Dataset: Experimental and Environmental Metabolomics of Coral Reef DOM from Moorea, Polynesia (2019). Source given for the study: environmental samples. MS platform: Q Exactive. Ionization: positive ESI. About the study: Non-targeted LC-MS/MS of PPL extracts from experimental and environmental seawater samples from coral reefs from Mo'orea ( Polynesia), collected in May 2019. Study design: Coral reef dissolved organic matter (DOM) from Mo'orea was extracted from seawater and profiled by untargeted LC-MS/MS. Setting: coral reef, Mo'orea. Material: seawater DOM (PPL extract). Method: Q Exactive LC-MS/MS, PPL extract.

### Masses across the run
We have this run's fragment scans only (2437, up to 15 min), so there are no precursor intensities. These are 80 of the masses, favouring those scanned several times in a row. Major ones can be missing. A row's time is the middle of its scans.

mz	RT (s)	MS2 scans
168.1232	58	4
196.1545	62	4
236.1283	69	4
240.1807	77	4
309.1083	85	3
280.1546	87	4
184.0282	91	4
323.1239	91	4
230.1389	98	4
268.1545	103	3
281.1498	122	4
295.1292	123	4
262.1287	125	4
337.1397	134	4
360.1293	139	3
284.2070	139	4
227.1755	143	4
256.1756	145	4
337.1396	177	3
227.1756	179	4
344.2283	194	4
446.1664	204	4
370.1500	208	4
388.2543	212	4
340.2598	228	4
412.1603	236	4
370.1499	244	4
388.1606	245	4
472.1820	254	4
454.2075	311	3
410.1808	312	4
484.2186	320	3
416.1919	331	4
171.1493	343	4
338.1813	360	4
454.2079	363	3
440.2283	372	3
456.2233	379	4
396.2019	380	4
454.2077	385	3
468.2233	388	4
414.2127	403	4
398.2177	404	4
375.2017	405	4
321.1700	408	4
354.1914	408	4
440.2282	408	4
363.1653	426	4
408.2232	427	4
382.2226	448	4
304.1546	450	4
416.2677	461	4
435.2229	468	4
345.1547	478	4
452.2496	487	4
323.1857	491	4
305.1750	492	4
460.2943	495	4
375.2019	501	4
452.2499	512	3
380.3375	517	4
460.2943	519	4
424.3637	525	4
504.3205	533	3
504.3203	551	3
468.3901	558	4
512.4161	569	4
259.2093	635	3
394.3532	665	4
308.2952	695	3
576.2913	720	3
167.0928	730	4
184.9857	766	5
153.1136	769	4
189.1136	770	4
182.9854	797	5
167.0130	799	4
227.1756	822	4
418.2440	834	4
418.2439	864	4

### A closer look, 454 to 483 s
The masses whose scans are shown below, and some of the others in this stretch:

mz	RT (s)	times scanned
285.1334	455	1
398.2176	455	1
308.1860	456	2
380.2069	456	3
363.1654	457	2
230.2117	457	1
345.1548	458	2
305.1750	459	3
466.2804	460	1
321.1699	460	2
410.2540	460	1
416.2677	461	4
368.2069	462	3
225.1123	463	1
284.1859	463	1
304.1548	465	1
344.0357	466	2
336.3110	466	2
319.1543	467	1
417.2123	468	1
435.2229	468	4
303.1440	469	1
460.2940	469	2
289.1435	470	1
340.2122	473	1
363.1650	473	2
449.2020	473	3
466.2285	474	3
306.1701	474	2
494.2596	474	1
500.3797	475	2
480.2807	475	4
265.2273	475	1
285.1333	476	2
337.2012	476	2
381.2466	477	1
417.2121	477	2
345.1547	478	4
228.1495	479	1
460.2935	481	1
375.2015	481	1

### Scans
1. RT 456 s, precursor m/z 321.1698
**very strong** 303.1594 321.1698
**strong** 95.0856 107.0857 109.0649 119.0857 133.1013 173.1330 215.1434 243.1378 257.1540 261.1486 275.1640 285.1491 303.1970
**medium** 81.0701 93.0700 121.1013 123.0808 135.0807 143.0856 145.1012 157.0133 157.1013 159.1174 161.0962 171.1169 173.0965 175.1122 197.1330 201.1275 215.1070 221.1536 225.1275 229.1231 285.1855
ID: Composition C18H25O5+; not identified further. Confidence 1.00.
Peak assignments:
81.0701: C6H9+
93.0700: C7H9+
95.0856: C7H11+
107.0857: C8H11+
109.0649: C7H9O+
119.0857: C9H11+
121.1013: C9H13+
123.0808: C8H11O+
133.1013: C10H13+
135.0807: C9H11O+
143.0856: C11H11+
145.1012: C11H13+
157.0133: C6H5O5+
157.1013: C12H13+
159.1174: C12H15+
161.0962: C11H13O+
171.1169: C13H15+
173.0965: C12H13O+
173.1330: C13H17+
175.1122: C12H15O+
197.1330: C15H17+
201.1275: C14H17O+
215.1070: C14H15O2+
215.1434: C15H19O+
221.1536: C14H21O2+
225.1275: C16H17O+
229.1231: C15H17O2+ (C3H8O3 lost)
243.1378: C16H19O2+ (C2H6O3 lost)
257.1540: C17H21O2+ (CH2O2 + H2O lost)
261.1486: C16H21O3+ (C2H4O2 lost)
275.1640: C17H23O3+ (CH2O2 lost)
285.1491: C18H21O3+ (2 H2O lost)
303.1594: C18H23O4+ (H2O lost)
321.1698: C18H25O5+ (precursor)

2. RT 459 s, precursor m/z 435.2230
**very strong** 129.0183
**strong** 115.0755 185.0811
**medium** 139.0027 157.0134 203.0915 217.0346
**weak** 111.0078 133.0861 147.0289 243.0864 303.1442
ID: Ion C20H35O10+, likely [M+H]+ of C20H34O10; structure open. Confidence 0.91. Likely class: Carboxylic acids and derivatives.
Peak assignments:
115.0755: C6H11O2+
129.0183: C5H5O4+
157.0134: C6H5O5+
185.0811: C9H13O4+
203.0915: C9H15O5+
217.0346: C8H9O7+
243.0864: C11H15O6+

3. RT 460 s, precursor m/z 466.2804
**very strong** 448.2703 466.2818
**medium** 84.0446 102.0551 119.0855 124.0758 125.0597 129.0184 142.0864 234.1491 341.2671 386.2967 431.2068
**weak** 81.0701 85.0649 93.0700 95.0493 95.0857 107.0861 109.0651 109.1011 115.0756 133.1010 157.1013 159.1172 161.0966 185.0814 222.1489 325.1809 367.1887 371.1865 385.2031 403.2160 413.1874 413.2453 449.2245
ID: Composition C25H40NO7+; not identified further. Confidence 1.00.
Peak assignments:
81.0701: C6H9+
84.0446: C4H6NO+
95.0493: C6H7O+
95.0857: C7H11+
102.0551: C4H8NO2+
115.0756: C6H11O2+
119.0855: C9H11+
124.0758: C7H10NO+
125.0597: C7H9O2+
129.0184: C5H5O4+
133.1010: C10H13+
142.0864: C7H12NO2+
161.0966: C11H13O+
185.0814: C9H13O4+
222.1489: C13H20NO2+
234.1491: C14H20NO2+
448.2703: C25H38NO6+ (H2O lost)
466.2818: C25H40NO7+ (precursor)

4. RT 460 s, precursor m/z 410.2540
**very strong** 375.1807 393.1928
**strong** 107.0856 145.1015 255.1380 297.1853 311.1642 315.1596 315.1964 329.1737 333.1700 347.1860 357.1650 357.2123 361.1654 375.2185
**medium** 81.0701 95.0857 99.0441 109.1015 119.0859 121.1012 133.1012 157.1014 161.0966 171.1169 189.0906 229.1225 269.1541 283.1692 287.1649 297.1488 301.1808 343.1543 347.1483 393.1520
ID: Ion C22H36NO6+, likely [M+NH4]+ of C22H32O6; structure open. Confidence 0.90.
Peak assignments:
81.0701: C6H9+
95.0857: C7H11+
99.0441: C5H7O2+
107.0856: C8H11+
109.1015: C8H13+
119.0859: C9H11+
121.1012: C9H13+
133.1012: C10H13+
145.1015: C11H13+
157.1014: C12H13+
161.0966: C11H13O+
171.1169: C13H15+
189.0906: C12H13O2+
283.1692: C19H23O2+
297.1488: C19H21O3+
297.1853: C20H25O2+
301.1808: C19H25O3+
311.1642: C20H23O3+
315.1596: C19H23O4+
315.1964: C20H27O3+
333.1700: C19H25O5+
347.1860: C20H27O5+

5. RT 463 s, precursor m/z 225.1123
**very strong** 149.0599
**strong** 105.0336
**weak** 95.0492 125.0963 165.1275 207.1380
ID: Ion C12H17O4+, likely [M+H]+ of C12H16O4; structure open. Confidence 1.00. Likely class: Benzene and substituted derivatives.
Structure candidates for C12H16O4 [M+H]+, most likely first:
2-(2-methoxyethoxy)ethyl benzoate, COCCOCCOC(=O)c1ccccc1, p=0.48
something else, p=0.52
Peak assignments:
105.0336: C7H5O+
149.0599: C9H9O2+ (C3H8O2 lost)

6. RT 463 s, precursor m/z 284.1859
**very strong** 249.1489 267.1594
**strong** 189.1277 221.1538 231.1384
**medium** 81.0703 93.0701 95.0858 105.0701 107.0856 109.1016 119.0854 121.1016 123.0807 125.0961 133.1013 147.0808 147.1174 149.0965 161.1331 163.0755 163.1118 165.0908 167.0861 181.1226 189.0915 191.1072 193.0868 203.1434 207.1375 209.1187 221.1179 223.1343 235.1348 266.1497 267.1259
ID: Ion C15H26NO4+, likely [M+NH4]+ of C15H22O4; structure open. Confidence 0.95.
Peak assignments:
81.0703: C6H9+
93.0701: C7H9+
95.0858: C7H11+
105.0701: C8H9+
107.0856: C8H11+
109.1016: C8H13+
119.0854: C9H11+
121.1016: C9H13+
123.0807: C8H11O+
125.0961: C8H13O+
133.1013: C10H13+
147.0808: C10H11O+
147.1174: C11H15+
149.0965: C10H13O+
161.1331: C12H17+
163.1118: C11H15O+
165.0908: C10H13O2+
167.0861: C13H11+
181.1226: C11H17O2+
189.0915: C12H13O2+
189.1277: C13H17O+
191.1072: C12H15O2+
203.1434: C14H19O+
207.1375: C13H19O2+ (C2H7NO2 lost)
221.1179: C13H17O3+
221.1538: C14H21O2+ (CH5NO2 lost)
231.1384: C15H19O2+ (2 H2O + NH3 lost)
249.1489: C15H21O3+ (H2O + NH3 lost)
267.1594: C15H23O4+ (NH3 lost)

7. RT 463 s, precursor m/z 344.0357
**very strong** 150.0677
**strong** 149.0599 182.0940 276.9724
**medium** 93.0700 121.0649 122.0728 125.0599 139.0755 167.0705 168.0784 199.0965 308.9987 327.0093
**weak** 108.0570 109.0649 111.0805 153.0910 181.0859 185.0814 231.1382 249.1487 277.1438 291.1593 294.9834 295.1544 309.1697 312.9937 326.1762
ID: Losses from the precursor: NH3 to 327.0093. Low-mass fragments fit 139.0755 C8H11O2+, 125.0599 C7H9O2+, 121.0649 C8H9O+, 93.0700 C7H9+. Tentative formulas, best first: C14H15ClNO5S+ 0.43.

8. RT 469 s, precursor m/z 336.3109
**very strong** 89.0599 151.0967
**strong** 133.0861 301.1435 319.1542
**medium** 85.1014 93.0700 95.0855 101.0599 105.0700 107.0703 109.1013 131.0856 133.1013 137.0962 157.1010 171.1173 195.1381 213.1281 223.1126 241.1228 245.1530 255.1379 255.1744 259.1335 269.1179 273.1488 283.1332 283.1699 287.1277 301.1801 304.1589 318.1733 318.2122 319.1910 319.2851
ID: Likely Triethylene Glycol Monododecyl Ether, CCCCCCCCCCCCOCCOCCOCCO or a close isomer (C18H38O4, [M+NH4]+). Confidence 0.86. Likely class: Organooxygen compounds.
Structure candidates for C18H38O4 [M+NH4]+, most likely first:
Triethylene Glycol Monododecyl Ether, CCCCCCCCCCCCOCCOCCOCCO, p=0.37
something else, p=0.63
Peak assignments:
85.1014: C6H13+
93.0700: C7H9+
95.0855: C7H11+
101.0599: C5H9O2+
105.0700: C8H9+
107.0703: C4H11O3+
109.1013: C8H13+
133.1013: C10H13+
137.0962: C9H13O+
151.0967: C6H15O4+
319.2851: C18H39O4+ (NH3 lost)

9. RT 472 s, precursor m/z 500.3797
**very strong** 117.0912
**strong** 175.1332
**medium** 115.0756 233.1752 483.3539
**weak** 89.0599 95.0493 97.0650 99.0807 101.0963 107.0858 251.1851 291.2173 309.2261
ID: Likely PPG (8), CC(O)COC(C)COC(C)COC(C)COC(C)COC(C)COC(C)COC(C)CO (C24H50O9, [M+NH4]+). Confidence 0.75. Likely class: Organooxygen compounds.
Structure candidates for C24H50O9 [M+NH4]+, most likely first:
PPG (8), CC(O)COC(C)COC(C)COC(C)COC(C)COC(C)COC(C)COC(C)CO, p=0.75
OCCCOCCCOCCCOCCCOCCCOCCCOCCCOCCCO, p=0.05
CC(O)COC(C)COC(C)COC(C)COCC(C)OCC(C)OCC(C)OCC(C)O, p=0.04
something else, p=0.16
Peak assignments:
99.0807: C6H11O+
115.0756: C6H11O2+
117.0912: C6H13O2+
175.1332: C9H19O3+
233.1752: C12H25O4+
251.1851: C12H27O5+
483.3539: C24H51O9+ (NH3 lost)

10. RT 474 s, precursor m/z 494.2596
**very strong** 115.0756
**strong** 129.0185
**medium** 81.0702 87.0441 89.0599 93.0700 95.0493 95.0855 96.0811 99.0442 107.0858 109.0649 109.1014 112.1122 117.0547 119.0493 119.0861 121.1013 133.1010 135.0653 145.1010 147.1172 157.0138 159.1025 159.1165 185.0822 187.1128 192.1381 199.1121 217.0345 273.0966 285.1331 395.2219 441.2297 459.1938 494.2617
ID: Tentative composition C22H40NO11+. Confidence 0.75.
Peak assignments:
81.0702: C6H9+
87.0441: C4H7O2+
89.0599: C4H9O2+
93.0700: C7H9+
95.0493: C6H7O+
95.0855: C7H11+
99.0442: C5H7O2+
107.0858: C8H11+
109.0649: C7H9O+
109.1014: C8H13+
115.0756: C6H11O2+
117.0547: C5H9O3+
119.0493: C8H7O+
119.0861: C9H11+
121.1013: C9H13+
129.0185: C5H5O4+
133.1010: C10H13+
135.0653: C5H11O4+
145.1010: C11H13+
147.1172: C11H15+
157.0138: C6H5O5+
159.1025: C8H15O3+
159.1165: C12H15+
187.1128: C13H15O+
192.1381: C12H18NO+
199.1121: C14H15O+
217.0345: C8H9O7+
273.0966: C12H17O7+
285.1331: C14H21O6+
494.2617: C22H40NO11+ (precursor)

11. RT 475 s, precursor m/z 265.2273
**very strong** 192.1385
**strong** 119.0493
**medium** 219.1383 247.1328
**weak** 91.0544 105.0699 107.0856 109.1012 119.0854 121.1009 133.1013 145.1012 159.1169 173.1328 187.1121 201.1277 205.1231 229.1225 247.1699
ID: Tentative composition C16H29N2O+. The call may need more than this one scan. Confidence 0.61.
Peak assignments:
119.0493: C8H7O+
145.1012: C11H13+
192.1385: C12H18NO+ (C4H11N lost)

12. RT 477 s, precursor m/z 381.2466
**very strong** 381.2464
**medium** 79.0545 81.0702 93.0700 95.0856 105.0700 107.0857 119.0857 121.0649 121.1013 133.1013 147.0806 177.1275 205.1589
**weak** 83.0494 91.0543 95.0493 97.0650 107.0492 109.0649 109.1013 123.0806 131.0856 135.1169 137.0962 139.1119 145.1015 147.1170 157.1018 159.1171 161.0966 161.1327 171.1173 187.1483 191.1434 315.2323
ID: Low-mass fragments fit 171.1173 C13H15+, 161.1327 C12H17+, 159.1171 C12H15+, 157.1018 C12H13+, 147.1170 C11H15+, 145.1015 C11H13+, 139.1119 C9H15O+, 137.0962 C9H13O+, 135.1169 C10H15+, 133.1013 C10H13+, 131.0856 C10H11+, 123.0806 C8H11O+, 121.1013 C9H13+, 121.0649 C8H9O+, 119.0857 C9H11+, 109.1013 C8H13+, 109.0649 C7H9O+, 107.0857 C8H11+, 107.0492 C7H7O+, 105.0700 C8H9+, 97.0650 C6H9O+, 95.0856 C7H11+, 95.0493 C6H7O+, 93.0700 C7H9+, 91.0543 C7H7+, 83.0494 C5H7O+, 81.0702 C6H9+, 79.0545 C6H7+. Commonly read as 91.0543 (benzyl or tropylium), though other structures fit. Tentative formulas, best first: C22H37O3S+ 0.25.

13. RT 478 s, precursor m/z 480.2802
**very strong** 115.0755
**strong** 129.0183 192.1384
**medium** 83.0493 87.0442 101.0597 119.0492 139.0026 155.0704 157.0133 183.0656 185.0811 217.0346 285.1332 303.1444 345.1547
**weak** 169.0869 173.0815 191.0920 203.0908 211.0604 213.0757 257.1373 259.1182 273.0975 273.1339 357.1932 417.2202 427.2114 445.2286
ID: Tentative composition C22H42NO10+. This scan alone may not settle the call. Confidence 0.82.
Peak assignments:
83.0493: C5H7O+
87.0442: C4H7O2+
101.0597: C5H9O2+
115.0755: C6H11O2+
119.0492: C8H7O+
129.0183: C5H5O4+
155.0704: C8H11O3+
157.0133: C6H5O5+
169.0869: C9H13O3+
173.0815: C8H13O4+
183.0656: C9H11O4+
185.0811: C9H13O4+
192.1384: C12H18NO+
213.0757: C10H13O5+
217.0346: C8H9O7+
303.1444: C14H23O7+

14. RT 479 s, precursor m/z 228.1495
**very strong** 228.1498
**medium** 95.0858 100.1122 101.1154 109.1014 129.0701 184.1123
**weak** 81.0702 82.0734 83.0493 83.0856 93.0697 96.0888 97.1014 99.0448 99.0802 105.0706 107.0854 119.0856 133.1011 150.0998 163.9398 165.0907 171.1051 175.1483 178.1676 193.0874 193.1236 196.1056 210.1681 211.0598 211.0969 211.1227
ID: Ion C14H18N3+, likely [M+H]+ of C14H17N3; structure open. Confidence 0.71.
Peak assignments:
81.0702: C6H9+
83.0856: C6H11+
93.0697: C7H9+
95.0858: C7H11+
97.1014: C7H13+
100.1122: C6H14N+
105.0706: C8H9+
107.0854: C8H11+
109.1014: C8H13+
119.0856: C9H11+
129.0701: C10H9+ (C4H9N3 lost)
133.1011: C10H13+ (C4H5N3 lost)
184.1123: C13H14N+ (CH4N2 lost)
211.1227: C14H15N2+ (NH3 lost)
228.1498: C14H18N3+ (precursor)

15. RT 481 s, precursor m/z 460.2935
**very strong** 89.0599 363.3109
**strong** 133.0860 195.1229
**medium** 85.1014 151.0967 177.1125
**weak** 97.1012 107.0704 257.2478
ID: Likely CCCCCCCCCCCCOCCOCCOCCOCCOS(=O)(=O)O or a close isomer (C20H42O8S, [M+NH4]+). Confidence 0.75. Likely class: Organic sulfuric acids and derivatives.
Peak assignments:
85.1014: C6H13+
89.0599: C4H9O2+
107.0704: C4H11O3+
133.0860: C6H13O3+
151.0967: C6H15O4+
177.1125: C8H17O4+
195.1229: C8H19O5+
257.2478: C16H33O2+
363.3109: C20H43O5+ (H3NO3S lost)

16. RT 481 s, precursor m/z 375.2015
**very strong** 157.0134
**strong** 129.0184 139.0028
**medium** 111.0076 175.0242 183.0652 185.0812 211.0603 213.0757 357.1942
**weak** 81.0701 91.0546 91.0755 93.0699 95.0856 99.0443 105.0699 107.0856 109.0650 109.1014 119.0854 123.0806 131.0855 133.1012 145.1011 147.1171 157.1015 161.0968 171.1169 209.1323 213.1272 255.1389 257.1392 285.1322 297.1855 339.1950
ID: Ion C18H31O8+, likely [M+H]+ of C18H30O8; structure open. Confidence 0.84. Likely class: Carboxylic acids and derivatives.
Peak assignments:
109.1014: C8H13+
111.0076: C5H3O3+
119.0854: C9H11+
129.0184: C5H5O4+
157.0134: C6H5O5+
175.0242: C6H7O6+
183.0652: C9H11O4+
185.0812: C9H13O4+
213.0757: C10H13O5+

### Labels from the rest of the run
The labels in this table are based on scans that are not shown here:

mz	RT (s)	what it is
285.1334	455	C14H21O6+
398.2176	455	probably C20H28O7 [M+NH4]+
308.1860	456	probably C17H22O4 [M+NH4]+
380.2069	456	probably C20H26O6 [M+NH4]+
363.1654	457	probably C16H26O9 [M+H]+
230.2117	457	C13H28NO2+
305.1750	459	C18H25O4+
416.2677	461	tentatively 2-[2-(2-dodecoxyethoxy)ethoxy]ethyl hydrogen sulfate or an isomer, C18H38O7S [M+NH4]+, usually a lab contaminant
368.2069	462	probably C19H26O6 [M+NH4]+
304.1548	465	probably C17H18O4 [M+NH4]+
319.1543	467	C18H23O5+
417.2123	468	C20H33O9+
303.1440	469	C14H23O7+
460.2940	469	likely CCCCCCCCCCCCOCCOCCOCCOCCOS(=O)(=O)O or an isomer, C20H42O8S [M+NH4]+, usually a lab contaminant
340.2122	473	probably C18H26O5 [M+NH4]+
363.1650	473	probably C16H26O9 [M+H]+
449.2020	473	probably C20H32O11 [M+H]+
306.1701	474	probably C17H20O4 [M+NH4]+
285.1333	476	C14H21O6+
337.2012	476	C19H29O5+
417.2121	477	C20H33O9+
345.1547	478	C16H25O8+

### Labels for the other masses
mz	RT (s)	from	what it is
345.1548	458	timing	probably [M+H-H2O]+ of the molecule that gives 363.1654 (C16H26O9)
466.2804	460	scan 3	C25H40NO7+
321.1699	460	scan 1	C18H25O5+
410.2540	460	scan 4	probably C22H32O6 [M+NH4]+
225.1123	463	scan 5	probably C12H16O4 [M+H]+
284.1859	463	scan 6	probably C15H22O4 [M+NH4]+
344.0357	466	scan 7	unknown
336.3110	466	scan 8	likely Triethylene Glycol Monododecyl Ether or an isomer, C18H38O4 [M+NH4]+, usually a lab contaminant
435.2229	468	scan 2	probably C20H34O10 [M+H]+
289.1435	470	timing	probably [M+H]+ of the molecule that gives 306.1701 (C17H20O4)
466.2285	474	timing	probably [M+NH4]+ of the molecule that gives 449.2020 (C20H32O11)
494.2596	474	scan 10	tentatively C22H40NO11+
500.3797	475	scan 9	likely PPG (8), C24H50O9 [M+NH4]+, usually a lab contaminant
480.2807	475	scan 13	tentatively C22H42NO10+
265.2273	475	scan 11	tentatively C16H29N2O+
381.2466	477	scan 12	unknown
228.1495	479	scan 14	probably C14H17N3 [M+H]+
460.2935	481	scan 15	likely CCCCCCCCCCCCOCCOCCOCCOCCOS(=O)(=O)O or an isomer, C20H42O8S [M+NH4]+, usually a lab contaminant
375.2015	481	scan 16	probably C18H30O8 [M+H]+

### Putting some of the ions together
- At 457 s, 2 masses probably come from one molecule, C16H26O9: 363.1654 [M+H]+ and 345.1548 [M+H-H2O]+.
- At 473 s, 2 masses probably come from one molecule, C20H32O11: 449.2020 [M+H]+ and 466.2285 [M+NH4]+.
- At 474 s, 2 masses probably come from one molecule, C17H20O4: 306.1701 [M+NH4]+ and 289.1435 [M+H]+.